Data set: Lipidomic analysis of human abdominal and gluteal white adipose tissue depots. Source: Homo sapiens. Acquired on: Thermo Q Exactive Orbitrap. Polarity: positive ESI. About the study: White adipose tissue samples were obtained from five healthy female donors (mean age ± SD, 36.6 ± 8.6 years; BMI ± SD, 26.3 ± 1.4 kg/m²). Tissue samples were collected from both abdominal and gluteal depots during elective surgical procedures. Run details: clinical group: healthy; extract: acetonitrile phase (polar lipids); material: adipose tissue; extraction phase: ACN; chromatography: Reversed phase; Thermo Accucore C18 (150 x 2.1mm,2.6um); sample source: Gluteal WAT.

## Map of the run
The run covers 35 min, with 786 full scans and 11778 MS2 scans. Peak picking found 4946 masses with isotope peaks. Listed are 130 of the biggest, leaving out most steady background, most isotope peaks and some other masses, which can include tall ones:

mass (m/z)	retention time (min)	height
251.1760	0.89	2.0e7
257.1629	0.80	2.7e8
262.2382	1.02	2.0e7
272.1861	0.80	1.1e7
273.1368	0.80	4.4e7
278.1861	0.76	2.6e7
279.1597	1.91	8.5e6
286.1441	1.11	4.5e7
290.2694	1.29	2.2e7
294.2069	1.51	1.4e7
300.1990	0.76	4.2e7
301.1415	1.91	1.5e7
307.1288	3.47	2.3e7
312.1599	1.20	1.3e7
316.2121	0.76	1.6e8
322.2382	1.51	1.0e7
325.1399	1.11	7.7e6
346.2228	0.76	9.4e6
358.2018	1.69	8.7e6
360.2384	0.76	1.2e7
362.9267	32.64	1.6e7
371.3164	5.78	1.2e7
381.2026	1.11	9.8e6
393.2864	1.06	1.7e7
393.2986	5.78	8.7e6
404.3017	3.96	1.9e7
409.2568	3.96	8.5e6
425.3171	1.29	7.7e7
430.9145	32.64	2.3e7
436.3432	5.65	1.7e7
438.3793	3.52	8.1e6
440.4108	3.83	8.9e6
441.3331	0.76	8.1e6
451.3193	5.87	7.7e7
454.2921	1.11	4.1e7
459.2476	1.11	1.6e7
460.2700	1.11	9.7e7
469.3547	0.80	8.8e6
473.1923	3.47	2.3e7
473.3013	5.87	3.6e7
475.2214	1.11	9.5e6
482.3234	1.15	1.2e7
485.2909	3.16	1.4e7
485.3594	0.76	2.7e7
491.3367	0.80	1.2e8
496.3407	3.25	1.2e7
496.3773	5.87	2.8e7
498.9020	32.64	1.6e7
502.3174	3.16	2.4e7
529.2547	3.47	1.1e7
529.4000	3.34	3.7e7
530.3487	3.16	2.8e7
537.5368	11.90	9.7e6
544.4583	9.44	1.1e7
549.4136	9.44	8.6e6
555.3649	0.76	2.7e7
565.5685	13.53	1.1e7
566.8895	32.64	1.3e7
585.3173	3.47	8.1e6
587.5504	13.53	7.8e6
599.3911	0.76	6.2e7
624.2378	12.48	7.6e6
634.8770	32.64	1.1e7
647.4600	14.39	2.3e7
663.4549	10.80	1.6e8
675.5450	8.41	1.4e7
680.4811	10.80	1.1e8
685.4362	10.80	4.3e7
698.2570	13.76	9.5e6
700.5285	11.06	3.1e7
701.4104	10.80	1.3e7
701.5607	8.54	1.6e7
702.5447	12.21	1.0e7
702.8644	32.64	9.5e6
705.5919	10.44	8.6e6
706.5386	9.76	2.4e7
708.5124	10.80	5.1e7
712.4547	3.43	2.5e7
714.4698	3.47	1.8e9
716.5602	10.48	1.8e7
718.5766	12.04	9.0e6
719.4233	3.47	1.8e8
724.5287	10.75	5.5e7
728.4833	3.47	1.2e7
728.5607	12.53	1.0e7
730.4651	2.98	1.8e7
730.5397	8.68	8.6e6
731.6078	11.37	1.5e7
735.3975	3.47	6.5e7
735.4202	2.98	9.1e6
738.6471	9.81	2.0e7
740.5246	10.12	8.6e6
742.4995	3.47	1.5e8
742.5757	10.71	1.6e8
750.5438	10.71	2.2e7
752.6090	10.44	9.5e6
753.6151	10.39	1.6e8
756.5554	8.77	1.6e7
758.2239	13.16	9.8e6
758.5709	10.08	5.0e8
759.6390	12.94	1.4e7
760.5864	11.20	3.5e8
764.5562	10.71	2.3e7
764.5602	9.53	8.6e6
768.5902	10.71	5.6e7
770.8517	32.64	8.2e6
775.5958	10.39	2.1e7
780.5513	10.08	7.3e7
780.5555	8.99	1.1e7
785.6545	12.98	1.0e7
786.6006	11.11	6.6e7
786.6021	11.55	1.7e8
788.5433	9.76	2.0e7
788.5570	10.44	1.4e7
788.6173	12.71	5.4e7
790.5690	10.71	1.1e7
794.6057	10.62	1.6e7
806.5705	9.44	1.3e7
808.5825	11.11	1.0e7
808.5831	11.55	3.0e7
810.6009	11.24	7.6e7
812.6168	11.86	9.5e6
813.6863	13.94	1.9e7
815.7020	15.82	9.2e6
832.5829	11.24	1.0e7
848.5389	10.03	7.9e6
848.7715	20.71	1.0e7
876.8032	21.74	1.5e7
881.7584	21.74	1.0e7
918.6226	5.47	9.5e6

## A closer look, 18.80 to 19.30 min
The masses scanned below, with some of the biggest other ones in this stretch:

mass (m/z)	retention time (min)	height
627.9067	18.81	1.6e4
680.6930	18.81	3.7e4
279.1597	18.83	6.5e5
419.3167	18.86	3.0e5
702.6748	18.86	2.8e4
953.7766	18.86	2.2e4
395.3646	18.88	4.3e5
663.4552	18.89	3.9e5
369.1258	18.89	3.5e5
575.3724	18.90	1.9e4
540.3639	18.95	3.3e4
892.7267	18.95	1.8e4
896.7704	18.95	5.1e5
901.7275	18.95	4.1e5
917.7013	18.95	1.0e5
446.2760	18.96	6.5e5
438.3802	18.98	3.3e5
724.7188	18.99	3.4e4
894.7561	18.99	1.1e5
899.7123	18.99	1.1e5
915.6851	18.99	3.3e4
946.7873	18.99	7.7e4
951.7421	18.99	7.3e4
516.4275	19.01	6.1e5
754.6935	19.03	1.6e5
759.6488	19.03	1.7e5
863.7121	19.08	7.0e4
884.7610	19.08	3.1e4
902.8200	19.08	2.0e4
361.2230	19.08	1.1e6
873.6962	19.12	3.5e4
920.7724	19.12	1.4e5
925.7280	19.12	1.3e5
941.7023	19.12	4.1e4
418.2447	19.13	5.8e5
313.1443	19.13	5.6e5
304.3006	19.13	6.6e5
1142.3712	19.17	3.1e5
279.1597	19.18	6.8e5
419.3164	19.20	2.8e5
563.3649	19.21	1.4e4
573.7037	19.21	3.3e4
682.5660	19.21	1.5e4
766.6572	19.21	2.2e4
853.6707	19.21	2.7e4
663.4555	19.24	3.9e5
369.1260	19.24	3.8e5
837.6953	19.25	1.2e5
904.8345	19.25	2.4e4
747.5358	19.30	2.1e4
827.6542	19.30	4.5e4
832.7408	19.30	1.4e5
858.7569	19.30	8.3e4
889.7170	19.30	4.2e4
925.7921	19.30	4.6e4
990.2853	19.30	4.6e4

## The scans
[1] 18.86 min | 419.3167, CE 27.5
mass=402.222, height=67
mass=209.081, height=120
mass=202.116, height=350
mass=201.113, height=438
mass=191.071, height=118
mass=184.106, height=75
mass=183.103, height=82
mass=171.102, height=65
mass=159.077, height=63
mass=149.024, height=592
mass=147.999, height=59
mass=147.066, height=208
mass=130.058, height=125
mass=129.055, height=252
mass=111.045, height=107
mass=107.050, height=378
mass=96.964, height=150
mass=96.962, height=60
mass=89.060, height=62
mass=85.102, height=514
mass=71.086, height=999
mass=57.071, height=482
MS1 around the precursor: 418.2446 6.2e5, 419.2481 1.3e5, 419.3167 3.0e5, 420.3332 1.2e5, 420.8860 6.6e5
C26H43O4+; most likely C26H42O4 as [M+H]+. No structure assigned. Confidence 0.99.
Candidates for C26H42O4 [M+H]+, with the chance of each: Diisononyl phthalate, CC(C)CCCCCCOC(=O)c1ccccc1C(=O)OCCCCCCC(C)C 0.48; Maxacalcitol, C=C1C(=CC=C2CCCC3(C)C2CCC3C(C)OCCC(C)(C)O)CC(O)CC1O 0.13; Dinonyl phthalate, CCCCCCCCCOC(=O)c1ccccc1C(=O)OCCCCCCCCC 0.10; 2-O-pentadecyl 1-O-propyl benzene-1,2-dicarboxylate, CCCCCCCCCCCCCCCOC(=O)c1ccccc1C(=O)OCCC 0.09; Bis(3,5,5-trimethylhexyl) phthalate, CC(CCOC(=O)c1ccccc1C(=O)OCCC(C)CC(C)(C)C)CC(C)(C)C 0.07; none of these 0.13
Assigned peaks: m/z 209.081 C11H13O4+; m/z 201.113 C10H17O4+; m/z 191.071 C11H11O3+; m/z 183.103 C10H15O3+; m/z 171.102 C9H15O3+; m/z 149.024 C8H5O3+; m/z 147.066 C6H11O4+; m/z 129.055 C6H9O3+; m/z 111.045 C6H7O2+; m/z 107.050 C7H7O+; m/z 85.102 C6H13+; m/z 71.086 C5H11+; m/z 57.071 C4H9+

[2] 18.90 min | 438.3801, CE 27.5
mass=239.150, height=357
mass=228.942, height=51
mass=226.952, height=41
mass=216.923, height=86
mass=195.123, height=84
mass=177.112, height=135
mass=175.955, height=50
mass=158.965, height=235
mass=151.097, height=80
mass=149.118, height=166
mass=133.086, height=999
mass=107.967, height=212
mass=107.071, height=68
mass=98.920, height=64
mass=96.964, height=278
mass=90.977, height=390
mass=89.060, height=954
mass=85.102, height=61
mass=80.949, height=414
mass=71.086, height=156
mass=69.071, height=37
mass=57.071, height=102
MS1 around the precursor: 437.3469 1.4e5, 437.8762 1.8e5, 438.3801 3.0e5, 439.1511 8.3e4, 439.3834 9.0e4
C23H52NO6+; most likely C23H48O6 as [M+NH4]+. No structure assigned. Confidence 0.91. Class: Organooxygen compounds.
Assigned peaks: m/z 239.150 C10H23O6+ loss of C13H29N; m/z 195.123 C8H19O5+; m/z 151.097 C6H15O4+; m/z 149.118 C7H17O3+; m/z 107.071 C4H11O3+; m/z 85.102 C6H13+; m/z 71.086 C5H11+; m/z 57.071 C4H9+

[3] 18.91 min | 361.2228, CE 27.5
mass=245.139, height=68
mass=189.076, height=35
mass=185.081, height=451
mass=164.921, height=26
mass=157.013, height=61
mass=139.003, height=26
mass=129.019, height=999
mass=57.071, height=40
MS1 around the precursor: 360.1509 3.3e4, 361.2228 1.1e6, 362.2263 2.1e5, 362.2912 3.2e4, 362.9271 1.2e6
Tributyl citrate, C18H32O7, [M+H]+, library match (level 2). SMILES CCCCOC(=O)CC(O)(CC(=O)OCCCC)C(=O)OCCCC. Compound class: Organic acids and derivatives > Carboxylic acids and derivatives.
Assigned peaks: m/z 185.081 C9H13O4+ loss of C9H20O3; m/z 157.013 C6H5O5+; m/z 129.019 C5H5O4+; m/z 57.071 C4H9+ from *CCCC

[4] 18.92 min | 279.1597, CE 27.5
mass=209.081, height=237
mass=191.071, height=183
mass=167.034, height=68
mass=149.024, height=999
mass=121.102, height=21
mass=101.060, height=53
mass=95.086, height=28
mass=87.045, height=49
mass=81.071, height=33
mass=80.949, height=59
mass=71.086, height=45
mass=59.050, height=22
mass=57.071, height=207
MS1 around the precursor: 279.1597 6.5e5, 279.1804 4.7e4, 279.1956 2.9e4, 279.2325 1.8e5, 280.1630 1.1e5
C16H23O4+; most likely C16H22O4 as [M+H]+. No structure assigned. Confidence 0.97. Class: Benzene and substituted derivatives.
Candidates for C16H22O4 [M+H]+, with the chance of each: 2-O-pentan-2-yl 1-O-propyl benzene-1,2-dicarboxylate, CCCOC(=O)c1ccccc1C(=O)OC(C)CCC 0.06; Dibutyl phthalate, CCCCOC(=O)c1ccccc1C(=O)OCCCC 0.04; Diisobutyl phthalate, CC(C)COC(=O)c1ccccc1C(=O)OCC(C)C 0.03; none of these 0.87
Assigned peaks: m/z 209.081 C11H13O4+ loss of C5H10; m/z 191.071 C11H11O3+ loss of C5H12O; m/z 167.034 C8H7O4+ loss of C8H16; m/z 149.024 C8H5O3+ loss of C8H18O; m/z 101.060 C5H9O2+ loss of C11H14O2; m/z 87.045 C4H7O2+ loss of C12H16O2; m/z 71.086 C5H11+; m/z 57.071 C4H9+

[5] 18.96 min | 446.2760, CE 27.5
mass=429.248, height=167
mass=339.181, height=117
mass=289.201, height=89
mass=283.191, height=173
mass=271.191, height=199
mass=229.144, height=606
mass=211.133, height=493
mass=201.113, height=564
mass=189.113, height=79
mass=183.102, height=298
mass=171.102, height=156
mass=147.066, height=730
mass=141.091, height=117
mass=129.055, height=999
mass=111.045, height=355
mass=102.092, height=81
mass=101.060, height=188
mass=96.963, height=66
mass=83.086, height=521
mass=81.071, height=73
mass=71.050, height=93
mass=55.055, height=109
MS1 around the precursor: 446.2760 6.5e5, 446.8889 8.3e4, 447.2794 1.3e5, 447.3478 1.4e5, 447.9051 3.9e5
Ion formula C22H40NO8+; adduct and structure open. Confidence 0.92.
Assigned peaks: m/z 429.248 C22H37O8+ loss of NH3; m/z 289.201 C15H29O5+ loss of C7H11NO3; m/z 283.191 C16H27O4+ loss of C6H13NO4; m/z 271.191 C15H27O4+ loss of C7H13NO4; m/z 229.144 C12H21O4+; m/z 211.133 C12H19O3+; m/z 201.113 C10H17O4+; m/z 189.113 C9H17O4+; m/z 183.102 C10H15O3+; m/z 171.102 C9H15O3+; m/z 147.066 C6H11O4+; m/z 141.091 C8H13O2+; m/z 129.055 C6H9O3+; m/z 111.045 C6H7O2+; m/z 101.060 C5H9O2+; m/z 83.086 C6H11+; m/z 81.071 C6H9+; m/z 71.050 C4H7O+; m/z 55.055 C4H7+

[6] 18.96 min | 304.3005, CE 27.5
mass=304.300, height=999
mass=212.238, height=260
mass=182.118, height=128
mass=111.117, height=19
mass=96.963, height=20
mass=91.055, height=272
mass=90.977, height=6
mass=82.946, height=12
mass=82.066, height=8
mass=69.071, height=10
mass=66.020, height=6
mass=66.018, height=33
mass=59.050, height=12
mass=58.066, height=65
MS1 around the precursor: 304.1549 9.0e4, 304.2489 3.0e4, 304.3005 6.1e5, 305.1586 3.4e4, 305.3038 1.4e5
[M]+ of C21H38N: Benzododecinium, CCCCCCCCCCCC[N+](C)(C)Cc1ccccc1, or an isomer much like it. Confidence 0.99. Class: Benzene and substituted derivatives.
Assigned peaks: m/z 304.300 precursor; m/z 212.238 C14H30N+ loss of C7H8; m/z 111.117 C8H15+ loss of C13H23N; m/z 91.055 C7H7+; m/z 58.066 C3H8N+

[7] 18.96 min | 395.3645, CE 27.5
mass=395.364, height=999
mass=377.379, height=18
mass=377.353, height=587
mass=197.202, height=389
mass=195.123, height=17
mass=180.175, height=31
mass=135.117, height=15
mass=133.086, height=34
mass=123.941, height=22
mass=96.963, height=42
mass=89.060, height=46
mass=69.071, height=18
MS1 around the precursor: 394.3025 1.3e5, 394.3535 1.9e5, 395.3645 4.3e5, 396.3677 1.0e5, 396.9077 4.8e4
Tentative composition C24H47N2O2+. Confidence 0.78.
Assigned peaks: m/z 395.364 precursor; m/z 377.353 C24H45N2O+ loss of H2O; m/z 197.202 C12H25N2+ loss of C12H22O2; m/z 180.175 C12H22N+

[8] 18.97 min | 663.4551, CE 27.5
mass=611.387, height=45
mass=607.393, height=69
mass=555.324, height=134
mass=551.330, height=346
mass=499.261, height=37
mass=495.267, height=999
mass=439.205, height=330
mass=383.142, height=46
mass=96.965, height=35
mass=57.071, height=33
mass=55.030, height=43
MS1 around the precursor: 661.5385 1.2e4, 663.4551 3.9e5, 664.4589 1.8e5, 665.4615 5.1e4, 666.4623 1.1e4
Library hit: Tris(2,4-di-tert-butylphenyl)phosphate; C42H63O4P; [M+H]+; CC(C)(C)c1ccc(OP(=O)(Oc2ccc(C(C)(C)C)cc2C(C)(C)C)Oc2ccc(C(C)(C)C)cc2C(C)(C)C)c(C(C)(C)C)c1. (Organic acids and derivatives > Organic phosphoric acids and derivatives).
Assigned peaks: m/z 607.393 C38H56O4P+ loss of C4H8; m/z 551.330 C34H48O4P+ loss of C8H16; m/z 495.267 C30H40O4P+ loss of C12H24; m/z 439.205 C26H32O4P+; m/z 383.142 C22H24O4P+

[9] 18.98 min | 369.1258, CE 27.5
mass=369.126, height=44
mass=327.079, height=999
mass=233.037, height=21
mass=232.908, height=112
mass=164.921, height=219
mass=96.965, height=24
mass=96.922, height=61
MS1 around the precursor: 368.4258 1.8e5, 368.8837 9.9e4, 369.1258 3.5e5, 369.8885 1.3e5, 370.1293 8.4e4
C21H22O4P+; most likely C21H21O4P as [M+H]+. No structure assigned. Confidence 0.97. Class: Organic phosphoric acids and derivatives.
Candidates for C21H21O4P [M+H]+, with the chance of each: 2-Isopropylphenyl diphenyl phosphate, CC(C)c1ccccc1OP(=O)(Oc1ccccc1)Oc1ccccc1 0.24; diphenyl (4-propan-2-ylphenyl) phosphate, CC(C)c1ccc(OP(=O)(Oc2ccccc2)Oc2ccccc2)cc1 0.07; none of these 0.69
Assigned peaks: m/z 369.126 precursor; m/z 327.079 C18H16O4P+ loss of C3H6

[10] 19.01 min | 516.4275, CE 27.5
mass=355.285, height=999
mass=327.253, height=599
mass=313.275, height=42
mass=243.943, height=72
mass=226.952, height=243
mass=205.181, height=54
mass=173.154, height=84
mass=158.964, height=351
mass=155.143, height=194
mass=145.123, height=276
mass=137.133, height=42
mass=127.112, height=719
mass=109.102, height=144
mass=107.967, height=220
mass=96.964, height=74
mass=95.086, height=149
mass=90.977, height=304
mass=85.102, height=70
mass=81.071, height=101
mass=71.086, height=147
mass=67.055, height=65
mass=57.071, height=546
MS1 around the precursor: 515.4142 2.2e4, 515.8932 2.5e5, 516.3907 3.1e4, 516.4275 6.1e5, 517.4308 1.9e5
C29H58NO6+; most likely C29H54O6 as [M+NH4]+. No structure assigned. Confidence 0.98. Class: Glycerolipids.
Assigned peaks: m/z 355.285 C21H39O4+ loss of C8H19NO2; m/z 327.253 C19H35O4+ loss of C10H23NO2; m/z 313.275 C19H37O3+; m/z 205.181 C11H25O3+; m/z 173.154 C10H21O2+; m/z 155.143 C10H19O+; m/z 145.123 C8H17O2+; m/z 137.133 C10H17+; m/z 127.112 C8H15O+; m/z 109.102 C8H13+; m/z 95.086 C7H11+; m/z 85.102 C6H13+; m/z 81.071 C6H9+; m/z 71.086 C5H11+; m/z 67.055 C5H7+; m/z 57.071 C4H9+

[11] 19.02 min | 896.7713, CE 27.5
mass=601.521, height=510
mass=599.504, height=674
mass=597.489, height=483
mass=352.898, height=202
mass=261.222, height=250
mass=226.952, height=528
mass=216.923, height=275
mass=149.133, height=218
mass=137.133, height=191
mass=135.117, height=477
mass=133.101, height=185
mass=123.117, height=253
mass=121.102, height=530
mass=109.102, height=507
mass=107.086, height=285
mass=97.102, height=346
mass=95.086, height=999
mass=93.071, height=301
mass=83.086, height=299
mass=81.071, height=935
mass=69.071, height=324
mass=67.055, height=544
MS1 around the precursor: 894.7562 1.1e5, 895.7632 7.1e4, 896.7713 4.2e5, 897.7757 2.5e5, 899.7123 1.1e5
Level 3: TG 54:6 | C57H98O6 | [M+NH4]+.
Assigned peaks: m/z 601.521 C39H69O4+; m/z 599.504 C39H67O4+; m/z 597.489 C39H65O4+; m/z 261.222 C18H29O+; m/z 149.133 C11H17+; m/z 137.133 C10H17+; m/z 135.117 C10H15+; m/z 133.101 C10H13+; m/z 123.117 C9H15+; m/z 121.102 C9H13+; m/z 109.102 C8H13+; m/z 107.086 C8H11+; m/z 97.102 C7H13+; m/z 95.086 C7H11+; m/z 93.071 C7H9+; m/z 83.086 C6H11+; m/z 81.071 C6H9+; m/z 69.071 C5H9+; m/z 67.055 C5H7+

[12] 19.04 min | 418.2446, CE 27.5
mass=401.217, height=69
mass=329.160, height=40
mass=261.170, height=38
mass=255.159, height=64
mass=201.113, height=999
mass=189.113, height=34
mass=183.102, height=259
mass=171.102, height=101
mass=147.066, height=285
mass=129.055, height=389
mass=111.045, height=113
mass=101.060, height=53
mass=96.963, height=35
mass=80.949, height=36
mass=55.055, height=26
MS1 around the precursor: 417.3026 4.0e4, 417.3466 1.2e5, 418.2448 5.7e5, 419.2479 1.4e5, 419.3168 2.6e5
Ion formula C20H36NO8+; adduct and structure open. Confidence 1.00.
Assigned peaks: m/z 401.217 C20H33O8+ loss of NH3; m/z 329.160 C16H25O7+ loss of C4H11NO; m/z 255.159 C14H23O4+ loss of C6H13NO4; m/z 201.113 C10H17O4+; m/z 183.102 C10H15O3+; m/z 171.102 C9H15O3+; m/z 147.066 C6H11O4+; m/z 129.055 C6H9O3+; m/z 111.045 C6H7O2+; m/z 101.060 C5H9O2+

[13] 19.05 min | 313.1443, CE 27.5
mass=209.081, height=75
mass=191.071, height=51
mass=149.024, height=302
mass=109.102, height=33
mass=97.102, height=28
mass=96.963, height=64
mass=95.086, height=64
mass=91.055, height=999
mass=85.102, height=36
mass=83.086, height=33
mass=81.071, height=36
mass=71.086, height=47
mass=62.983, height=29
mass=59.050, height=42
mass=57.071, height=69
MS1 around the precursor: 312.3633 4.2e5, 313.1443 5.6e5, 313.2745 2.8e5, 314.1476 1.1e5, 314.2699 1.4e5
[M+H]+ of C19H20O4: Benzyl butyl phthalate, CCCCOC(=O)c1ccccc1C(=O)OCc1ccccc1, or an isomer much like it. Confidence 0.90. Class: Benzene and substituted derivatives.
Assigned peaks: m/z 209.081 C11H13O4+ loss of C8H8; m/z 191.071 C11H11O3+ loss of C8H10O; m/z 149.024 C8H5O3+ loss of C11H16O; m/z 95.086 C7H11+; m/z 91.055 C7H7+; m/z 71.086 C5H11+; m/z 59.050 C3H7O+; m/z 57.071 C4H9+

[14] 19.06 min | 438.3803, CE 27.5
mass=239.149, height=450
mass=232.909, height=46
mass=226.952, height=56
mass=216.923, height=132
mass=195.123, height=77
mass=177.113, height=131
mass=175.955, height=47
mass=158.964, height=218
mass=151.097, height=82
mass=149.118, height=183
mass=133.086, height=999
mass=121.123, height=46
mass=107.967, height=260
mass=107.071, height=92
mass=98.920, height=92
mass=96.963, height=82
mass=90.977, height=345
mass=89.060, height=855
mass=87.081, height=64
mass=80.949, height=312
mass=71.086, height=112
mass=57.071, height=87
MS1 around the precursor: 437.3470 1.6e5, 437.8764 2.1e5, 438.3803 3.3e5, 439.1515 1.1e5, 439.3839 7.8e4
C23H52NO6+; most likely C23H48O6 as [M+NH4]+. No structure assigned. Confidence 0.90. Class: Organooxygen compounds.
Assigned peaks: m/z 239.149 C10H23O6+ loss of C13H29N; m/z 195.123 C8H19O5+; m/z 151.097 C6H15O4+; m/z 149.118 C7H17O3+; m/z 107.071 C4H11O3+; m/z 87.081 C5H11O+; m/z 71.086 C5H11+; m/z 57.071 C4H9+

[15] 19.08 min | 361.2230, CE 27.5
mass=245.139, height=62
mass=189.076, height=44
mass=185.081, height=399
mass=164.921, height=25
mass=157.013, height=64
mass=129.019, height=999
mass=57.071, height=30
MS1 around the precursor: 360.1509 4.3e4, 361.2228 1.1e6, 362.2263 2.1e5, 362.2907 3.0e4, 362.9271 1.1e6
Neutral formula C18H32O7 ([M+H]+); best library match Tributyl citrate, SMILES C(CC)COC(=O)CC(O)(CC(=O)OCCCC)C(=O)OCCCC.
Assigned peaks: m/z 185.081 C9H13O4+ loss of C9H20O3; m/z 157.013 C6H5O5+; m/z 129.019 C5H5O4+; m/z 57.071 C4H9+ from *CCCC

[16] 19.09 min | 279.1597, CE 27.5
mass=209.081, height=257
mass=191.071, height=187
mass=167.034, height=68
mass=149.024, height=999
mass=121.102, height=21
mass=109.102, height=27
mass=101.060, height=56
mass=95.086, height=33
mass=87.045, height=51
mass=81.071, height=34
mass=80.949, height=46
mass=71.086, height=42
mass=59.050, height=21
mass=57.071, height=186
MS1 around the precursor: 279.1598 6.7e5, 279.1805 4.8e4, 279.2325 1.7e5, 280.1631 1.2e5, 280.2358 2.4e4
C16H23O4+; most likely C16H22O4 as [M+H]+. No structure assigned. Confidence 0.97. Class: Benzene and substituted derivatives.
Candidates for C16H22O4 [M+H]+, with the chance of each: 2-O-pentan-2-yl 1-O-propyl benzene-1,2-dicarboxylate, CCCOC(=O)c1ccccc1C(=O)OC(C)CCC 0.06; Dibutyl phthalate, CCCCOC(=O)c1ccccc1C(=O)OCCCC 0.04; Diisobutyl phthalate, CC(C)COC(=O)c1ccccc1C(=O)OCC(C)C 0.03; none of these 0.87
Assigned peaks: m/z 209.081 C11H13O4+ loss of C5H10; m/z 191.071 C11H11O3+ loss of C5H12O; m/z 167.034 C8H7O4+ loss of C8H16; m/z 149.024 C8H5O3+ loss of C8H18O; m/z 101.060 C5H9O2+ loss of C11H14O2; m/z 87.045 C4H7O2+ loss of C12H16O2; m/z 71.086 C5H11+; m/z 57.071 C4H9+

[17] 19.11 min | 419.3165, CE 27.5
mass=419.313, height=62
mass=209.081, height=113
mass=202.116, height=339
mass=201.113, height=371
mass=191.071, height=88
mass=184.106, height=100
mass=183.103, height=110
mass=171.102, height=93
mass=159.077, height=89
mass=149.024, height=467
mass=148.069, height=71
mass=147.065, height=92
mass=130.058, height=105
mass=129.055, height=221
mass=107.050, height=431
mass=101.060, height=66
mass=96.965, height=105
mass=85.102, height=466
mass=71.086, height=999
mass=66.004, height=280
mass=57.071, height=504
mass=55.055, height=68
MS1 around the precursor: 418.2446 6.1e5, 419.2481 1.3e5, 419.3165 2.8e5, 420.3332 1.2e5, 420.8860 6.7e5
C26H43O4+; most likely C26H42O4 as [M+H]+. No structure assigned. Confidence 0.95.
Assigned peaks: m/z 419.313 precursor; m/z 209.081 C11H13O4+; m/z 201.113 C10H17O4+; m/z 191.071 C11H11O3+; m/z 183.103 C10H15O3+; m/z 171.102 C9H15O3+; m/z 149.024 C8H5O3+; m/z 147.065 C6H11O4+; m/z 129.055 C6H9O3+; m/z 107.050 C7H7O+; m/z 101.060 C5H9O2+; m/z 85.102 C6H13+; m/z 71.086 C5H11+; m/z 57.071 C4H9+; m/z 55.055 C4H7+

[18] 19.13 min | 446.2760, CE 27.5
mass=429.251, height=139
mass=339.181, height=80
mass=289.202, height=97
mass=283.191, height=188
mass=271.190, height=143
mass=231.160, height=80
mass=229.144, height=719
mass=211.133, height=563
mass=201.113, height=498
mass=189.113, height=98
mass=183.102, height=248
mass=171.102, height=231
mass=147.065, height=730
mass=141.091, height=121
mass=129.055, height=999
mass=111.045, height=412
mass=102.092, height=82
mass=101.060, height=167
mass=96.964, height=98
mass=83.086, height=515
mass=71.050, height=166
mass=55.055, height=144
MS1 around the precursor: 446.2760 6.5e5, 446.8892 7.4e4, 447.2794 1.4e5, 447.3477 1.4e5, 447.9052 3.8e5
Ion formula C22H40NO8+; adduct and structure open. Confidence 0.92.
Assigned peaks: m/z 289.202 C15H29O5+ loss of C7H11NO3; m/z 283.191 C16H27O4+ loss of C6H13NO4; m/z 231.160 C12H23O4+; m/z 229.144 C12H21O4+; m/z 211.133 C12H19O3+; m/z 201.113 C10H17O4+; m/z 189.113 C9H17O4+; m/z 183.102 C10H15O3+; m/z 171.102 C9H15O3+; m/z 147.065 C6H11O4+; m/z 141.091 C8H13O2+; m/z 129.055 C6H9O3+; m/z 111.045 C6H7O2+; m/z 101.060 C5H9O2+; m/z 83.086 C6H11+; m/z 71.050 C4H7O+; m/z 55.055 C4H7+

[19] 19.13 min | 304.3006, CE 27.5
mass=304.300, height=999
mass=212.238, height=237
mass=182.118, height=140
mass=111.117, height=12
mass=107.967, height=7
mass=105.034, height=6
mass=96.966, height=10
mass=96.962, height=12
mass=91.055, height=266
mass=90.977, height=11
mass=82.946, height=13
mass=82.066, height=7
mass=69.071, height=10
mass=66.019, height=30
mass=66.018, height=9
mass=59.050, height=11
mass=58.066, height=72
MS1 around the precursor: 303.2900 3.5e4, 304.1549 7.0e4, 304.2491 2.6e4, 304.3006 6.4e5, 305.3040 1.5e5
[M]+ of C21H38N: Benzododecinium, CCCCCCCCCCCC[N+](C)(C)Cc1ccccc1, or an isomer much like it. Confidence 0.99. Class: Benzene and substituted derivatives.
Assigned peaks: m/z 304.300 precursor; m/z 212.238 C14H30N+ loss of C7H8; m/z 111.117 C8H15+ loss of C13H23N; m/z 91.055 C7H7+; m/z 58.066 C3H8N+

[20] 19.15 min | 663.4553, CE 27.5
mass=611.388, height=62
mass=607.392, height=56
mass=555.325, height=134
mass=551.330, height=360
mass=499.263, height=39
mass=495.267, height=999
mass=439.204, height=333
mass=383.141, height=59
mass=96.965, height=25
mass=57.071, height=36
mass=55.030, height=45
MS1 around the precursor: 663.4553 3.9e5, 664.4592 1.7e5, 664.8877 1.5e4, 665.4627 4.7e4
Tris(2,4-di-tert-butylphenyl)phosphate, C42H63O4P, [M+H]+, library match (level 2). SMILES CC(C)(C)c1ccc(OP(=O)(Oc2ccc(C(C)(C)C)cc2C(C)(C)C)Oc2ccc(C(C)(C)C)cc2C(C)(C)C)c(C(C)(C)C)c1.
Assigned peaks: m/z 607.392 C38H56O4P+ loss of C4H8; m/z 551.330 C34H48O4P+ loss of C8H16; m/z 495.267 C30H40O4P+ loss of C12H24; m/z 439.204 C26H32O4P+; m/z 383.141 C22H24O4P+

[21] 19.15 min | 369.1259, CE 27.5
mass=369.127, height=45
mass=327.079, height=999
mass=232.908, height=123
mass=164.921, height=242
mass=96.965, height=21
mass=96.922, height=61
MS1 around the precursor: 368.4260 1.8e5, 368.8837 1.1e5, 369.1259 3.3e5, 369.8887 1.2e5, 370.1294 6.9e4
C21H22O4P+; most likely C21H21O4P as [M+H]+. No structure assigned. Confidence 0.97. Class: Organic phosphoric acids and derivatives.
Candidates for C21H21O4P [M+H]+, with the chance of each: 2-Isopropylphenyl diphenyl phosphate, CC(C)c1ccccc1OP(=O)(Oc1ccccc1)Oc1ccccc1 0.24; diphenyl (4-propan-2-ylphenyl) phosphate, CC(C)c1ccc(OP(=O)(Oc2ccccc2)Oc2ccccc2)cc1 0.07; none of these 0.69
Assigned peaks: m/z 369.127 precursor; m/z 327.079 C18H16O4P+ loss of C3H6

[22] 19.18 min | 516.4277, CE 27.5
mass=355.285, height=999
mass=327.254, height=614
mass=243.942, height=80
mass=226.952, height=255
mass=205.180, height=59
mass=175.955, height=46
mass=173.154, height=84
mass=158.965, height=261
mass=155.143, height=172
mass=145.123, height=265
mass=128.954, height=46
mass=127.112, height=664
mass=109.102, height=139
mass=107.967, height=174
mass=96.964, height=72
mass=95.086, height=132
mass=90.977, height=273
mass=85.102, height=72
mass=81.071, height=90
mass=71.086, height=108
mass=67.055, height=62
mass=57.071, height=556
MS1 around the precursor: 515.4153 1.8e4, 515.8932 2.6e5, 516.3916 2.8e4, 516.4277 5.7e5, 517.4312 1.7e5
C29H58NO6+; most likely C29H54O6 as [M+NH4]+. No structure assigned. Confidence 0.98. Class: Glycerolipids.
Assigned peaks: m/z 355.285 C21H39O4+ loss of C8H19NO2; m/z 327.254 C19H35O4+ loss of C10H23NO2; m/z 205.180 C11H25O3+; m/z 173.154 C10H21O2+; m/z 155.143 C10H19O+; m/z 145.123 C8H17O2+; m/z 127.112 C8H15O+; m/z 109.102 C8H13+; m/z 95.086 C7H11+; m/z 85.102 C6H13+; m/z 81.071 C6H9+; m/z 71.086 C5H11+; m/z 67.055 C5H7+; m/z 57.071 C4H9+

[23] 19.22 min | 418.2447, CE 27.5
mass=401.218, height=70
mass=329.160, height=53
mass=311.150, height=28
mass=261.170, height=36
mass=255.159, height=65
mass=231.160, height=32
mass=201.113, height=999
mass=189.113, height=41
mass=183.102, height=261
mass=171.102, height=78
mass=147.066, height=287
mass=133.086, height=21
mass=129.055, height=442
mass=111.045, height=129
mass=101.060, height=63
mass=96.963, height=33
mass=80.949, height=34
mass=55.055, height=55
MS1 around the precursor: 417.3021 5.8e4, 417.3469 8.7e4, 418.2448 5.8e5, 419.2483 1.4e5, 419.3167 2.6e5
Ion formula C20H36NO8+; adduct and structure open. Confidence 1.00.
Assigned peaks: m/z 401.218 C20H33O8+ loss of NH3; m/z 329.160 C16H25O7+ loss of C4H11NO; m/z 255.159 C14H23O4+ loss of C6H13NO4; m/z 201.113 C10H17O4+; m/z 189.113 C9H17O4+; m/z 183.102 C10H15O3+; m/z 171.102 C9H15O3+; m/z 147.066 C6H11O4+; m/z 129.055 C6H9O3+; m/z 111.045 C6H7O2+; m/z 101.060 C5H9O2+; m/z 55.055 C4H7+

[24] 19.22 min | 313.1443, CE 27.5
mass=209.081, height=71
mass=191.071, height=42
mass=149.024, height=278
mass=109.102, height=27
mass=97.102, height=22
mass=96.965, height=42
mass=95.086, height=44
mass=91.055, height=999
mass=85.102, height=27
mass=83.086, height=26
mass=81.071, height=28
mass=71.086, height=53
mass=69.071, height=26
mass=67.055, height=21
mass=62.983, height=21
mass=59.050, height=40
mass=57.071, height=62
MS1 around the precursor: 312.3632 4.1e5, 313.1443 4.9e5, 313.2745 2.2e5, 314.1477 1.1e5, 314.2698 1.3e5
[M+H]+ of C19H20O4: Benzyl butyl phthalate, CCCCOC(=O)c1ccccc1C(=O)OCc1ccccc1, or an isomer much like it. Confidence 0.90.
Assigned peaks: m/z 209.081 C11H13O4+ loss of C8H8; m/z 191.071 C11H11O3+ loss of C8H10O; m/z 149.024 C8H5O3+ loss of C11H16O; m/z 95.086 C7H11+; m/z 91.055 C7H7+; m/z 71.086 C5H11+; m/z 59.050 C3H7O+; m/z 57.071 C4H9+

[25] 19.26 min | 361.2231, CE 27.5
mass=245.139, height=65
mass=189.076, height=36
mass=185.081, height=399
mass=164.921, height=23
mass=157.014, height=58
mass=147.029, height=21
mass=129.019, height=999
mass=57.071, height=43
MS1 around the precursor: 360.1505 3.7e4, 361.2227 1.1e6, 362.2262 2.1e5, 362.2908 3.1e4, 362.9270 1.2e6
Level 2: Tributyl citrate | C18H32O7 | [M+H]+ | CCCCOC(=O)CC(O)(CC(=O)OCCCC)C(=O)OCCCC.
Assigned peaks: m/z 185.081 C9H13O4+ loss of C9H20O3; m/z 157.014 C6H5O5+; m/z 129.019 C5H5O4+; m/z 57.071 C4H9+ from *CCCC

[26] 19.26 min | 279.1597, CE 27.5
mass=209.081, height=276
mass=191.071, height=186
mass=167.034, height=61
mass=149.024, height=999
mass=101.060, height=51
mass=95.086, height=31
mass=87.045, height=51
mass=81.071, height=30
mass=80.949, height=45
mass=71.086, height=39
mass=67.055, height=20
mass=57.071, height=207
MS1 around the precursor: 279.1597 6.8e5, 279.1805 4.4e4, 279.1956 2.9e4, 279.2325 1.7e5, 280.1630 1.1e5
C16H23O4+; most likely C16H22O4 as [M+H]+. No structure assigned. Confidence 0.97. Class: Benzene and substituted derivatives.
Candidates for C16H22O4 [M+H]+, with the chance of each: 2-O-pentan-2-yl 1-O-propyl benzene-1,2-dicarboxylate, CCCOC(=O)c1ccccc1C(=O)OC(C)CCC 0.06; Dibutyl phthalate, CCCCOC(=O)c1ccccc1C(=O)OCCCC 0.04; Diisobutyl phthalate, CC(C)COC(=O)c1ccccc1C(=O)OCC(C)C 0.03; none of these 0.87
Assigned peaks: m/z 209.081 C11H13O4+ loss of C5H10; m/z 191.071 C11H11O3+ loss of C5H12O; m/z 167.034 C8H7O4+ loss of C8H16; m/z 149.024 C8H5O3+ loss of C8H18O; m/z 101.060 C5H9O2+ loss of C11H14O2; m/z 87.045 C4H7O2+ loss of C12H16O2; m/z 57.071 C4H9+

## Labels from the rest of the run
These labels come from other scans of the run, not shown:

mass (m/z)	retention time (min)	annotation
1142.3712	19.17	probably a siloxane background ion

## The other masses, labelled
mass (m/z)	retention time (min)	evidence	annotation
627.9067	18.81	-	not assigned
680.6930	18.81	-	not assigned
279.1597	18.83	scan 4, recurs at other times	probably C16H22O4 [M+H]+ (perhaps background, or a peak's tail)
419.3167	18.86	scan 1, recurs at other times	probably C26H42O4 [M+H]+ (perhaps background, or a peak's tail)
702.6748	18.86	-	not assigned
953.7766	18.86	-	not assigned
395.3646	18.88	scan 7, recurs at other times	tentatively C24H47N2O2+ (perhaps background, or a peak's tail)
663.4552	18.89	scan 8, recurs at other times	putatively Tris(2,4-di-tert-butylphenyl)phosphate, C42H63O4P [M+H]+, usually a lab contaminant (perhaps background, or a peak's tail)
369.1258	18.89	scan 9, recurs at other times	probably C21H21O4P [M+H]+ (perhaps background, or a peak's tail)
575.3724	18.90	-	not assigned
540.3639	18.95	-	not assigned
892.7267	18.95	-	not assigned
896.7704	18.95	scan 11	TG 54:6, C57H98O6 [M+NH4]+
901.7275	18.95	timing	probably [M+Na]+ of the molecule that gives 896.7704 (TG 54:6)
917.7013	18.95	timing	probably [M+K]+ of the molecule that gives 896.7704 (TG 54:6)
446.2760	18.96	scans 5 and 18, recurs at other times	C22H40NO8+ (perhaps background, or a peak's tail)
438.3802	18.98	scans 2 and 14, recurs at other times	probably C23H48O6 [M+NH4]+ (perhaps background, or a peak's tail)
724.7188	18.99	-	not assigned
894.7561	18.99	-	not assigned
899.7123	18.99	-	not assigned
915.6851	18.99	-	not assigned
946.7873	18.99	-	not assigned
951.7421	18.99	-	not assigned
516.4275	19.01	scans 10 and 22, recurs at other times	probably C29H54O6 [M+NH4]+ (perhaps background, or a peak's tail)
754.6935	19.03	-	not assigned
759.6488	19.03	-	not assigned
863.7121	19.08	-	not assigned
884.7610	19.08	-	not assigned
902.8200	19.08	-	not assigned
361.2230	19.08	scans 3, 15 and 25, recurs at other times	putatively Tributyl citrate, C18H32O7 [M+H]+, usually a lab contaminant (perhaps background, or a peak's tail)
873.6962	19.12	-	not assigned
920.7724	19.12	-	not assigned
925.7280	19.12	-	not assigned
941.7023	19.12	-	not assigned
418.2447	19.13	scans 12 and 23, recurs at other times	C20H36NO8+ (perhaps background, or a peak's tail)
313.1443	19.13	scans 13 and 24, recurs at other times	Benzyl butyl phthalate or an isomer, C19H20O4 [M+H]+, usually a lab contaminant (perhaps background, or a peak's tail)
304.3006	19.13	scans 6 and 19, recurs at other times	Benzododecinium or an isomer, C21H38N [M]+, usually a lab contaminant (perhaps background, or a peak's tail)
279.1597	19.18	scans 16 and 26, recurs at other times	probably C16H22O4 [M+H]+ (perhaps background, or a peak's tail)
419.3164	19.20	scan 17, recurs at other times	probably C26H42O4 [M+H]+ (perhaps background, or a peak's tail)
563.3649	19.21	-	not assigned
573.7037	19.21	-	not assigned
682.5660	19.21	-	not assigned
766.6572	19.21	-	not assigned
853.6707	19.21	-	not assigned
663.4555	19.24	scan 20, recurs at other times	putatively Tris(2,4-di-tert-butylphenyl)phosphate, C42H63O4P [M+H]+, usually a lab contaminant (perhaps background, or a peak's tail)
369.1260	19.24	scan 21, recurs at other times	probably C21H21O4P [M+H]+ (perhaps background, or a peak's tail)
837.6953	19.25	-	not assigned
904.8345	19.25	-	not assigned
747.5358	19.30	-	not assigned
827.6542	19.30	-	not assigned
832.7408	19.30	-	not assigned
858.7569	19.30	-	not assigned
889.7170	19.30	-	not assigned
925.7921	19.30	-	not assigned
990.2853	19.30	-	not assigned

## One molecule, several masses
- At 18.95 min, 3 masses probably come from one molecule, TG 54:6 (C57H98O6): 896.7704 [M+NH4]+, 901.7275 [M+Na]+ and 917.7013 [M+K]+.